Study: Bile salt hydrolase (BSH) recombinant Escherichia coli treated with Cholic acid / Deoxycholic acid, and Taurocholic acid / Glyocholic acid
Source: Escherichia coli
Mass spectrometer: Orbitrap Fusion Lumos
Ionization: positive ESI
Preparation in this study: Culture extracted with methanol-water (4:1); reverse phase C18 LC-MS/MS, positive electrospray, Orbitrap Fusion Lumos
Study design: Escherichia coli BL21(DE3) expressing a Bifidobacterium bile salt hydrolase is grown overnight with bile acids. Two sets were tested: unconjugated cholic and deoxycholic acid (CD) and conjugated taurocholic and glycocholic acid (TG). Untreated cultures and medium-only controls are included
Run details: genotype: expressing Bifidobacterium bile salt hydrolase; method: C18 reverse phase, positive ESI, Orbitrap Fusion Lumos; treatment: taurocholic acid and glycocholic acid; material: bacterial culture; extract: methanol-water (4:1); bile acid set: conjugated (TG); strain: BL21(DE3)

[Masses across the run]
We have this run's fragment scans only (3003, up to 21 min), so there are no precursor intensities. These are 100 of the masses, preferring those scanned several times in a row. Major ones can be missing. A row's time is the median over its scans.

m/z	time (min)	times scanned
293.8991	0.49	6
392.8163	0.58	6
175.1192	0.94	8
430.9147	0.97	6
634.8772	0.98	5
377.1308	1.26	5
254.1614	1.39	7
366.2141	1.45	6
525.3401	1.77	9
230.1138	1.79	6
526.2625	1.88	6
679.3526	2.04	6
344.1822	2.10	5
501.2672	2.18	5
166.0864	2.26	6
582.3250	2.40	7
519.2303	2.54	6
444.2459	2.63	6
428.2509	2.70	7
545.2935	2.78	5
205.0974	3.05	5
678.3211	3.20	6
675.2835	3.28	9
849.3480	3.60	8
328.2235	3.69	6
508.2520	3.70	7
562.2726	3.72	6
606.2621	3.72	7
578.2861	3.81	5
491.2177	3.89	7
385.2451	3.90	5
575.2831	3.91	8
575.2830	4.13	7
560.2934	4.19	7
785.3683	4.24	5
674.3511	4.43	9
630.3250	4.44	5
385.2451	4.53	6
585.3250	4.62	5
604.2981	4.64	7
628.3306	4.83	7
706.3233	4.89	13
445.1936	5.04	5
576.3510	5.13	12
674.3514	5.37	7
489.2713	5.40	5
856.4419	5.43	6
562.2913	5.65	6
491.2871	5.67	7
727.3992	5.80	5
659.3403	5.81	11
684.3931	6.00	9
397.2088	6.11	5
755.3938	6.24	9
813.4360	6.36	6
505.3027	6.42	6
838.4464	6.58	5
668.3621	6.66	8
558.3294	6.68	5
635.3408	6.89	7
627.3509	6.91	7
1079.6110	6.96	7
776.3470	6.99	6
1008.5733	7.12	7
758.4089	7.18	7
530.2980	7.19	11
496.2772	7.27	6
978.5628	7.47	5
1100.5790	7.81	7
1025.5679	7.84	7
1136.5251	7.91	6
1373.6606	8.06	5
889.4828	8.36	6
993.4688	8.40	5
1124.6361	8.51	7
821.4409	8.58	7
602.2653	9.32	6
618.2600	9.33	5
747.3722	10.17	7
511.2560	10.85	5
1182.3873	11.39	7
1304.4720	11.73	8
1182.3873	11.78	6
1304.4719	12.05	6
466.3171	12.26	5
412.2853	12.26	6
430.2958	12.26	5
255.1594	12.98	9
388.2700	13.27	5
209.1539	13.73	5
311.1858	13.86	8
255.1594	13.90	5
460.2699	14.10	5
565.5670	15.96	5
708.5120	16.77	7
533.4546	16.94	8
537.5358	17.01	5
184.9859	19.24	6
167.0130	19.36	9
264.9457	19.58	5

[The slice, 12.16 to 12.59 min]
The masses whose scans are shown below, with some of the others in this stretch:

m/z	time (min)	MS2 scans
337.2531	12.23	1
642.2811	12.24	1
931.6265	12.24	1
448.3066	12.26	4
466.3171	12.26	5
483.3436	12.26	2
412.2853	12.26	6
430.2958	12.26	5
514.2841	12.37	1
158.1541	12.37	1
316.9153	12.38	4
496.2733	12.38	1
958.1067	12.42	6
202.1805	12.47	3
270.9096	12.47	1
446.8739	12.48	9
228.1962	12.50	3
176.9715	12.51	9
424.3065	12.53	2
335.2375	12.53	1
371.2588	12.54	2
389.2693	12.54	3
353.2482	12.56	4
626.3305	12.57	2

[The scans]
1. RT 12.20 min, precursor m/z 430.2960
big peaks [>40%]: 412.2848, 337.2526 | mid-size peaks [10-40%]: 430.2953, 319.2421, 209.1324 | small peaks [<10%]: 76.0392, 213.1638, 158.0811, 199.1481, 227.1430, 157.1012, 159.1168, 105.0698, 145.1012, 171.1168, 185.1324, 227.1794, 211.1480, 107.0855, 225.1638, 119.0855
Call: Composition C26H40NO4+; not identified further. Confidence 1.00. Class: Steroids and steroid derivatives.
Peaks:
  76.0392 = C2H6NO2+
  105.0698 = C8H9+
  107.0855 = C8H11+
  119.0855 = C9H11+
  145.1012 = C11H13+
  157.1012 = C12H13+
  158.0811 = C7H12NO3+
  159.1168 = C12H15+
  171.1168 = C13H15+
  185.1324 = C14H17+
  199.1481 = C15H19+
  209.1324 = C16H17+
  211.1480 = C16H19+
  213.1638 = C16H21+
  225.1638 = C17H21+
  227.1430 = C16H19O+
  227.1794 = C17H23+
  319.2421 = C24H31+
  337.2526 = C24H33O+ (C2H7NO3 lost)
  412.2848 = C26H38NO3+ (H2O lost)
  430.2953 = C26H40NO4+ (precursor)

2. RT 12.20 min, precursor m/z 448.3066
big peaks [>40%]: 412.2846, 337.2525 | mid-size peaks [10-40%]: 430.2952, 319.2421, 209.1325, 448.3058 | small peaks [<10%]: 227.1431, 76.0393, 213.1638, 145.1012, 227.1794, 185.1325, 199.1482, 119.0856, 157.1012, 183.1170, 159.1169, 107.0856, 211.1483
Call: Composition C26H42NO5+; not identified further. Confidence 1.00. Class: Steroids and steroid derivatives.
Peaks:
  76.0393 = C2H6NO2+
  107.0856 = C8H11+
  119.0856 = C9H11+
  145.1012 = C11H13+
  157.1012 = C12H13+
  159.1169 = C12H15+
  183.1170 = C14H15+
  185.1325 = C14H17+
  199.1482 = C15H19+
  209.1325 = C16H17+
  211.1483 = C16H19+
  213.1638 = C16H21+
  227.1431 = C16H19O+
  227.1794 = C17H23+
  319.2421 = C24H31+
  337.2525 = C24H33O+
  412.2846 = C26H38NO3+ (2 H2O lost)
  430.2952 = C26H40NO4+ (H2O lost)
  448.3058 = C26H42NO5+ (precursor)

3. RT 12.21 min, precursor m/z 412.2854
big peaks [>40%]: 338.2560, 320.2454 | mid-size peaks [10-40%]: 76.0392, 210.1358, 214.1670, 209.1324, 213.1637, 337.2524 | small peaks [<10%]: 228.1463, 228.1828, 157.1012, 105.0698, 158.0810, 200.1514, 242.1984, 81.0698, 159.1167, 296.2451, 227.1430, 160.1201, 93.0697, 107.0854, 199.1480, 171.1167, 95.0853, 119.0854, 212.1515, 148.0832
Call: Composition C26H38NO3+; not identified further. This scan alone may not settle the call. Much of the strong signal is not assigned to this ion.

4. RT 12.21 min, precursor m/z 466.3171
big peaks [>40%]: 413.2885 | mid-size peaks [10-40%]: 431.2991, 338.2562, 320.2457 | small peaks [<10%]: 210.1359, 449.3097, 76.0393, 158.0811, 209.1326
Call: Composition C26H44NO6+; not identified further. Confidence 0.94. Class: Steroids and steroid derivatives.
Peaks:
  76.0393 = C2H6NO2+
  158.0811 = C7H12NO3+
  209.1326 = C16H17+
  413.2885 = C23H41O6+ (C3H3N lost)

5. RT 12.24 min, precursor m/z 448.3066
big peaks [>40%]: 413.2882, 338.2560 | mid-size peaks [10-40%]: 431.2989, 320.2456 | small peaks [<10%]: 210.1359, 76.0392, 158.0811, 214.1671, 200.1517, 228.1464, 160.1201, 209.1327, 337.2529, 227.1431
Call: Best ion formula, uncertain: C26H42NO5+. Much of the strong signal is not assigned to this ion.

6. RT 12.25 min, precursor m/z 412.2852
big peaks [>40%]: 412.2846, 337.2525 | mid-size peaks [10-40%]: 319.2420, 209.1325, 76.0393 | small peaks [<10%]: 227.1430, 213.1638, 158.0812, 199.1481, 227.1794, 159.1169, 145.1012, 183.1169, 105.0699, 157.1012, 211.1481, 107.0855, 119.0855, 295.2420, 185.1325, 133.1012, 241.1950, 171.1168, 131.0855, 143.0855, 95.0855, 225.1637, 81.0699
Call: Composition C26H38NO3+; not identified further. Confidence 0.99. Class: Steroids and steroid derivatives. Possibly formed in the source.
Peaks:
  76.0393 = C2H6NO2+
  81.0699 = C6H9+
  95.0855 = C7H11+
  105.0699 = C8H9+
  107.0855 = C8H11+
  119.0855 = C9H11+
  131.0855 = C10H11+
  133.1012 = C10H13+
  143.0855 = C11H11+
  145.1012 = C11H13+
  157.1012 = C12H13+
  158.0812 = C7H12NO3+
  159.1169 = C12H15+
  171.1168 = C13H15+
  183.1169 = C14H15+
  185.1325 = C14H17+
  199.1481 = C15H19+
  209.1325 = C16H17+
  211.1481 = C16H19+
  213.1638 = C16H21+
  225.1637 = C17H21+
  227.1430 = C16H19O+
  227.1794 = C17H23+
  241.1950 = C18H25+
  295.2420 = C22H31+
  319.2420 = C24H31+ (C2H7NO3 lost)
  337.2525 = C24H33O+ (C2H5NO2 lost)
  412.2846 = C26H38NO3+ (precursor)

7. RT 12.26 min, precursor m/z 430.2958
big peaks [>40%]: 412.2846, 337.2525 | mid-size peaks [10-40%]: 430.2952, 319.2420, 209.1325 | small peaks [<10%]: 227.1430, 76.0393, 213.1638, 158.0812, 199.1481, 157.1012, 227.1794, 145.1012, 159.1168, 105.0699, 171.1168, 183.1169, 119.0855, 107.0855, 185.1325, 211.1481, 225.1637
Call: Composition C26H40NO4+; not identified further. Confidence 1.00. Class: Steroids and steroid derivatives.
Peaks:
  76.0393 = C2H6NO2+
  105.0699 = C8H9+
  107.0855 = C8H11+
  119.0855 = C9H11+
  145.1012 = C11H13+
  157.1012 = C12H13+
  158.0812 = C7H12NO3+
  159.1168 = C12H15+
  171.1168 = C13H15+
  183.1169 = C14H15+
  185.1325 = C14H17+
  199.1481 = C15H19+
  209.1325 = C16H17+
  211.1481 = C16H19+
  213.1638 = C16H21+
  225.1637 = C17H21+
  227.1430 = C16H19O+
  227.1794 = C17H23+
  319.2420 = C24H31+
  337.2525 = C24H33O+ (C2H7NO3 lost)
  412.2846 = C26H38NO3+ (H2O lost)
  430.2952 = C26H40NO4+ (precursor)

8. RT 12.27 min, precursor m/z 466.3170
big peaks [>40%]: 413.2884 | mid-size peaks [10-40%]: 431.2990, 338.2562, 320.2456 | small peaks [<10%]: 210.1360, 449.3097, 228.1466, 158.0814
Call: Composition C26H44NO6+; not identified further.

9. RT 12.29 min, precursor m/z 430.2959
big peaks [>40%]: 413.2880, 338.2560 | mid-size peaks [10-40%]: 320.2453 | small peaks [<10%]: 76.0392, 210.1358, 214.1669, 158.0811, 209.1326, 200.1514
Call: Best ion formula, uncertain: C26H40NO4+. Much of the strong signal is not assigned to this ion.

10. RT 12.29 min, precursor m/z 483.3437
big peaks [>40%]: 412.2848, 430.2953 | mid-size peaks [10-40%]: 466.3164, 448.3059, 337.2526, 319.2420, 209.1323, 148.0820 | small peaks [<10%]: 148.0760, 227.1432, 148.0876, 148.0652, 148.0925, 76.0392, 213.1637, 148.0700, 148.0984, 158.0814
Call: [M+NH4]+ of C26H43NO6; best candidate, uncertain: glycocholic acid, CC(CCC(=O)NCC(=O)O)C1CCC2C3C(O)CC4CC(O)CCC4(C)C3CC(O)C12C. Confidence 0.68. Class: Steroids and steroid derivatives.
Candidates for C26H43NO6 [M+NH4]+, with the chance of each:
  glycocholic acid, CC(CCC(=O)NCC(=O)O)C1CCC2C3C(O)CC4CC(O)CCC4(C)C3CC(O)C12C: 0.68
  glycohyocholic acid, CC(CCC(=O)NCC(=O)O)C1CCC2C3C(O)C(O)C4CC(O)CCC4(C)C3CCC12C: 0.06
  CC(CCC(=O)NCC(=O)O)C1CCC2C3(O)CCC4CC(O)CCC4(C)C3CC(O)C12C: 0.03
  other: 0.23
Peaks:
  76.0392 = C2H6NO2+
  158.0814 = C7H12NO3+
  209.1323 = C16H17+
  213.1637 = C16H21+
  227.1432 = C16H19O+
  319.2420 = C24H31+
  337.2526 = C24H33O+
  412.2848 = C26H38NO3+
  430.2953 = C26H40NO4+ (2 H2O + NH3 lost)
  448.3059 = C26H42NO5+ (H2O + NH3 lost)
  466.3164 = C26H44NO6+ (NH3 lost)

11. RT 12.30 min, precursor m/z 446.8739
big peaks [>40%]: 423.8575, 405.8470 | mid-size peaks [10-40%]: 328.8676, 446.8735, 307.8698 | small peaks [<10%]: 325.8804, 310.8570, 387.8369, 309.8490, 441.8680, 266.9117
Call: Reads as inorganic or metal-containing ion. Confidence 0.80.

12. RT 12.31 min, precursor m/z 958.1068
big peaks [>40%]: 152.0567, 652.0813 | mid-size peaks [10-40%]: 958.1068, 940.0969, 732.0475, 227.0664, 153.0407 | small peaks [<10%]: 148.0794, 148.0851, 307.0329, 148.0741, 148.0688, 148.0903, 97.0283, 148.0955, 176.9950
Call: C28H35N9O23P3+; most likely C28H35N9O23P3 as [M]+. No structure assigned. Confidence 0.72.
Peaks:
  97.0283 = C5H5O2+
  152.0567 = C5H6N5O+
  153.0407 = C5H5N4O2+
  176.9950 = C5H6O5P+
  227.0664 = C9H11N2O5+
  940.0969 = C28H33N9O22P3+ (H2O lost)
  958.1068 = C28H35N9O23P3+ (precursor)

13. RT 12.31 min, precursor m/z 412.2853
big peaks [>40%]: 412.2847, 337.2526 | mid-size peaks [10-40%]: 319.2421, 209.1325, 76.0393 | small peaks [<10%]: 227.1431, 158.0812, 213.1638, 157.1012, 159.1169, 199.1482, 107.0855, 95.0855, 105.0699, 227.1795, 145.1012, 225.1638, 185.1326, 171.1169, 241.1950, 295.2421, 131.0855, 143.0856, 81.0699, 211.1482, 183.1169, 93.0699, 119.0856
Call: Composition C26H38NO3+; not identified further. Confidence 0.99. Class: Steroids and steroid derivatives. Possibly formed in the source.
Peaks:
  76.0393 = C2H6NO2+
  81.0699 = C6H9+
  93.0699 = C7H9+
  95.0855 = C7H11+
  105.0699 = C8H9+
  107.0855 = C8H11+
  119.0856 = C9H11+
  131.0855 = C10H11+
  143.0856 = C11H11+
  145.1012 = C11H13+
  157.1012 = C12H13+
  158.0812 = C7H12NO3+
  159.1169 = C12H15+
  171.1169 = C13H15+
  183.1169 = C14H15+
  185.1326 = C14H17+
  199.1482 = C15H19+
  209.1325 = C16H17+
  211.1482 = C16H19+
  213.1638 = C16H21+
  225.1638 = C17H21+
  227.1431 = C16H19O+
  227.1795 = C17H23+
  241.1950 = C18H25+
  295.2421 = C22H31+
  319.2421 = C24H31+ (C2H7NO3 lost)
  337.2526 = C24H33O+ (C2H5NO2 lost)
  412.2847 = C26H38NO3+ (precursor)

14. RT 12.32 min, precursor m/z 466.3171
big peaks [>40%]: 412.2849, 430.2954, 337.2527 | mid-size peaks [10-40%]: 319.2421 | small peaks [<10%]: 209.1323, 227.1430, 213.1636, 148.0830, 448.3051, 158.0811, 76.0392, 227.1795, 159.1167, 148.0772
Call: Comes out with scan 10, and the two masses fit one molecule, C26H43NO6, as [M+NH4]+ there and [M+H]+ here. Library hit: glycocholic acid; C26H43NO6; [M+H]+; CC(CCC(=O)NCC(=O)O)C1CCC2C3C(O)CC4CC(O)CCC4(C)C3CC(O)C12C. Compound class: Lipids and lipid-like molecules / Steroids and steroid derivatives.
Peaks:
  76.0392 = C2H6NO2+
  158.0811 = C7H12NO3+ from *C(C)CCC(=O)NCC(=O)O
  159.1167 = C12H15+
  209.1323 = C16H17+
  213.1636 = C16H21+
  227.1430 = C16H19O+
  227.1795 = C17H23+
  319.2421 = C24H31+
  337.2527 = C24H33O+
  412.2849 = C26H38NO3+ (3 H2O lost)
  430.2954 = C26H40NO4+ (2 H2O lost)
  448.3051 = C26H42NO5+ (H2O lost)

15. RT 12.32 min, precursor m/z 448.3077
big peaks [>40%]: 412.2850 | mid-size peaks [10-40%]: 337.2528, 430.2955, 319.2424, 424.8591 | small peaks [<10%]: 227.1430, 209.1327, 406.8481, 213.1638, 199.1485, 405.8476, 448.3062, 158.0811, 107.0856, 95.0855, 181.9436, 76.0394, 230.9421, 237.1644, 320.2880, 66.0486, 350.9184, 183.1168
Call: Appears at about the same time as scan 14, and the two masses fit one molecule, C26H43NO6, as [M+H]+ there and [M+H-H2O]+ here. That would make the ion C26H42NO5+.
Peaks:
  76.0394 = C2H6NO2+
  95.0855 = C7H11+
  107.0856 = C8H11+
  158.0811 = C7H12NO3+
  183.1168 = C14H15+
  199.1485 = C15H19+
  209.1327 = C16H17+
  213.1638 = C16H21+
  227.1430 = C16H19O+
  237.1644 = C18H21+
  319.2424 = C24H31+
  337.2528 = C24H33O+
  412.2850 = C26H38NO3+ (2 H2O lost)
  430.2955 = C26H40NO4+ (H2O lost)
  448.3062 = C26H42NO5+ (precursor)

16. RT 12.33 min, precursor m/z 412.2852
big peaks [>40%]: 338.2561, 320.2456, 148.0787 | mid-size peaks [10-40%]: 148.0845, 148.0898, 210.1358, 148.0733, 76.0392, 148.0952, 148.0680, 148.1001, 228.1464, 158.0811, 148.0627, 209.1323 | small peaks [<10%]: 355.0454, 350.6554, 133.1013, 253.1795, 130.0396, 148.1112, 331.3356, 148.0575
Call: Composition C26H38NO3+; not identified further. This scan alone may not settle the call. Much of the strong signal is not assigned to this ion.

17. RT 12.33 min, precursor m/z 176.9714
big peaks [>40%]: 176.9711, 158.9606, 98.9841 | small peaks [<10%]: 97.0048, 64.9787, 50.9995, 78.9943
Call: [M+H]+ of CH6O6P2; best candidate, uncertain: Medronic acid, O=P(O)(O)CP(=O)(O)O. Confidence 0.65. Class: Organic phosphonic acids and derivatives.
Candidates for CH6O6P2 [M+H]+, with the chance of each:
  Medronic acid, O=P(O)(O)CP(=O)(O)O: 0.65
  other: 0.35
Peaks:
  97.0048 = CH6O3P+ (HPO3 lost)
  158.9606 = CH5O5P2+ (H2O lost)
  176.9711 = CH7O6P2+ (precursor)

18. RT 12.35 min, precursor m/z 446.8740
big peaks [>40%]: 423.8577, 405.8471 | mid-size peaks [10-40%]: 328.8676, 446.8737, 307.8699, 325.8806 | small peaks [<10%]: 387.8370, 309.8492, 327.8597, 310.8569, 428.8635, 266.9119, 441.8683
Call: Reads as inorganic or metal-containing ion. Confidence 0.80.

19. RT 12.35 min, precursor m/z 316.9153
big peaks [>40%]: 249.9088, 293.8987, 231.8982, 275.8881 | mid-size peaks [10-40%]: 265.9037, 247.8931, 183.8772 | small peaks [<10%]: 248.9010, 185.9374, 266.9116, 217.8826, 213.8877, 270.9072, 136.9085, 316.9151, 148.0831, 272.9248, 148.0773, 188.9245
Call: Reads as inorganic or metal-containing ion. Confidence 0.80.

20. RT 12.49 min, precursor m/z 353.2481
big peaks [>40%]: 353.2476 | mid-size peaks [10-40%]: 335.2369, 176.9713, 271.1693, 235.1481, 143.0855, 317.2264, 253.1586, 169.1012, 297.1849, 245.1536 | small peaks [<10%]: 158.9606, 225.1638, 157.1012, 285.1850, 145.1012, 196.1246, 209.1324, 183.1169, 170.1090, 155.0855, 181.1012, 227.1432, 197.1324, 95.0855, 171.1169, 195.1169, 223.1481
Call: Composition C24H33O2+; not identified further. This scan alone may not settle the call. Confidence 0.97.
Peaks:
  95.0855 = C7H11+
  143.0855 = C11H11+
  145.1012 = C11H13+
  155.0855 = C12H11+
  157.1012 = C12H13+
  169.1012 = C13H13+
  170.1090 = C13H14+•
  171.1169 = C13H15+
  181.1012 = C14H13+
  183.1169 = C14H15+
  195.1169 = C15H15+
  196.1246 = C15H16+•
  197.1324 = C15H17+
  209.1324 = C16H17+
  223.1481 = C17H19+
  225.1638 = C17H21+
  227.1432 = C16H19O+
  235.1481 = C18H19+
  245.1536 = C16H21O2+
  253.1586 = C18H21O+
  271.1693 = C18H23O2+ (C6H10 lost)
  285.1850 = C19H25O2+ (C5H8 lost)
  297.1849 = C20H25O2+ (C4H8 lost)
  317.2264 = C24H29+ (2 H2O lost)
  335.2369 = C24H31O+ (H2O lost)
  353.2476 = C24H33O2+ (precursor)

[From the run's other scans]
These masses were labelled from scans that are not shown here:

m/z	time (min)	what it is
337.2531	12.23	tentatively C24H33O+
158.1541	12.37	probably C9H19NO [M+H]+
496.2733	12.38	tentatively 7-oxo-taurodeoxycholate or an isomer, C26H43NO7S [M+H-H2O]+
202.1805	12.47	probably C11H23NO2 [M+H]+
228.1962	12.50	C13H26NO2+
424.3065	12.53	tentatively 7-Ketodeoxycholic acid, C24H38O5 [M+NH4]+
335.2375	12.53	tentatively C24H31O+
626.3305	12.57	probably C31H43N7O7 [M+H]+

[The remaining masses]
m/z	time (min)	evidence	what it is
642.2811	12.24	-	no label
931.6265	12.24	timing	probably [2M+H]+ of the molecule that gives 466.3171 (putatively glycocholic acid)
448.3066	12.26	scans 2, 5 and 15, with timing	probably [M+H-H2O]+ of the molecule that gives 466.3171 (putatively glycocholic acid)
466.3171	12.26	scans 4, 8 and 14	putatively glycocholic acid, C26H43NO6 [M+H]+
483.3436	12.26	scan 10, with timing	probably [M+NH4]+ of the molecule that gives 466.3171 (putatively glycocholic acid)
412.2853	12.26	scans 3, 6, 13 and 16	probably C26H38NO3+ (the spectrum may be mixed)
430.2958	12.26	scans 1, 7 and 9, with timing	probably [M+H-2H2O]+ of the molecule that gives 466.3171 (putatively glycocholic acid)
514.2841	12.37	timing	probably [M+H]+ of the molecule that gives 496.2733 (tentatively 7-oxo-taurodeoxycholate or an isomer)
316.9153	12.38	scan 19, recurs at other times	probably an inorganic or metal-containing ion (perhaps background, or a peak's tail)
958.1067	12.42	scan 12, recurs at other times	probably C28H35N9O23P3 [M]+ (perhaps background, or a peak's tail)
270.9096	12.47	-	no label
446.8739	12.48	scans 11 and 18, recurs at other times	probably an inorganic or metal-containing ion (perhaps background, or a peak's tail)
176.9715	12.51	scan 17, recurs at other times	tentatively Medronic acid, CH6O6P2 [M+H]+ (perhaps background, or a peak's tail)
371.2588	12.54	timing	probably [M+H-2H2O]+ of the molecule that gives 424.3065 (tentatively 7-Ketodeoxycholic acid)
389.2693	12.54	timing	probably [M+H-H2O]+ of the molecule that gives 424.3065 (tentatively 7-Ketodeoxycholic acid)
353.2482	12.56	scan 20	probably C24H33O2+

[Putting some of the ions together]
- At 12.26 min, 5 masses probably come from one molecule, putatively glycocholic acid (C26H43NO6): 466.3171 [M+H]+, 483.3436 [M+NH4]+, 448.3066 [M+H-H2O]+, 430.2958 [M+H-2H2O]+ and 931.6265 [2M+H]+.
- At 12.38 min, 2 masses probably come from one molecule, tentatively 7-oxo-taurodeoxycholate or an isomer (C26H43NO7S): 496.2733 [M+H-H2O]+ and 514.2841 [M+H]+.
- At 12.53 min, 3 masses probably come from one molecule, tentatively 7-Ketodeoxycholic acid (C24H38O5): 424.3065 [M+NH4]+, 389.2693 [M+H-H2O]+ and 371.2588 [M+H-2H2O]+.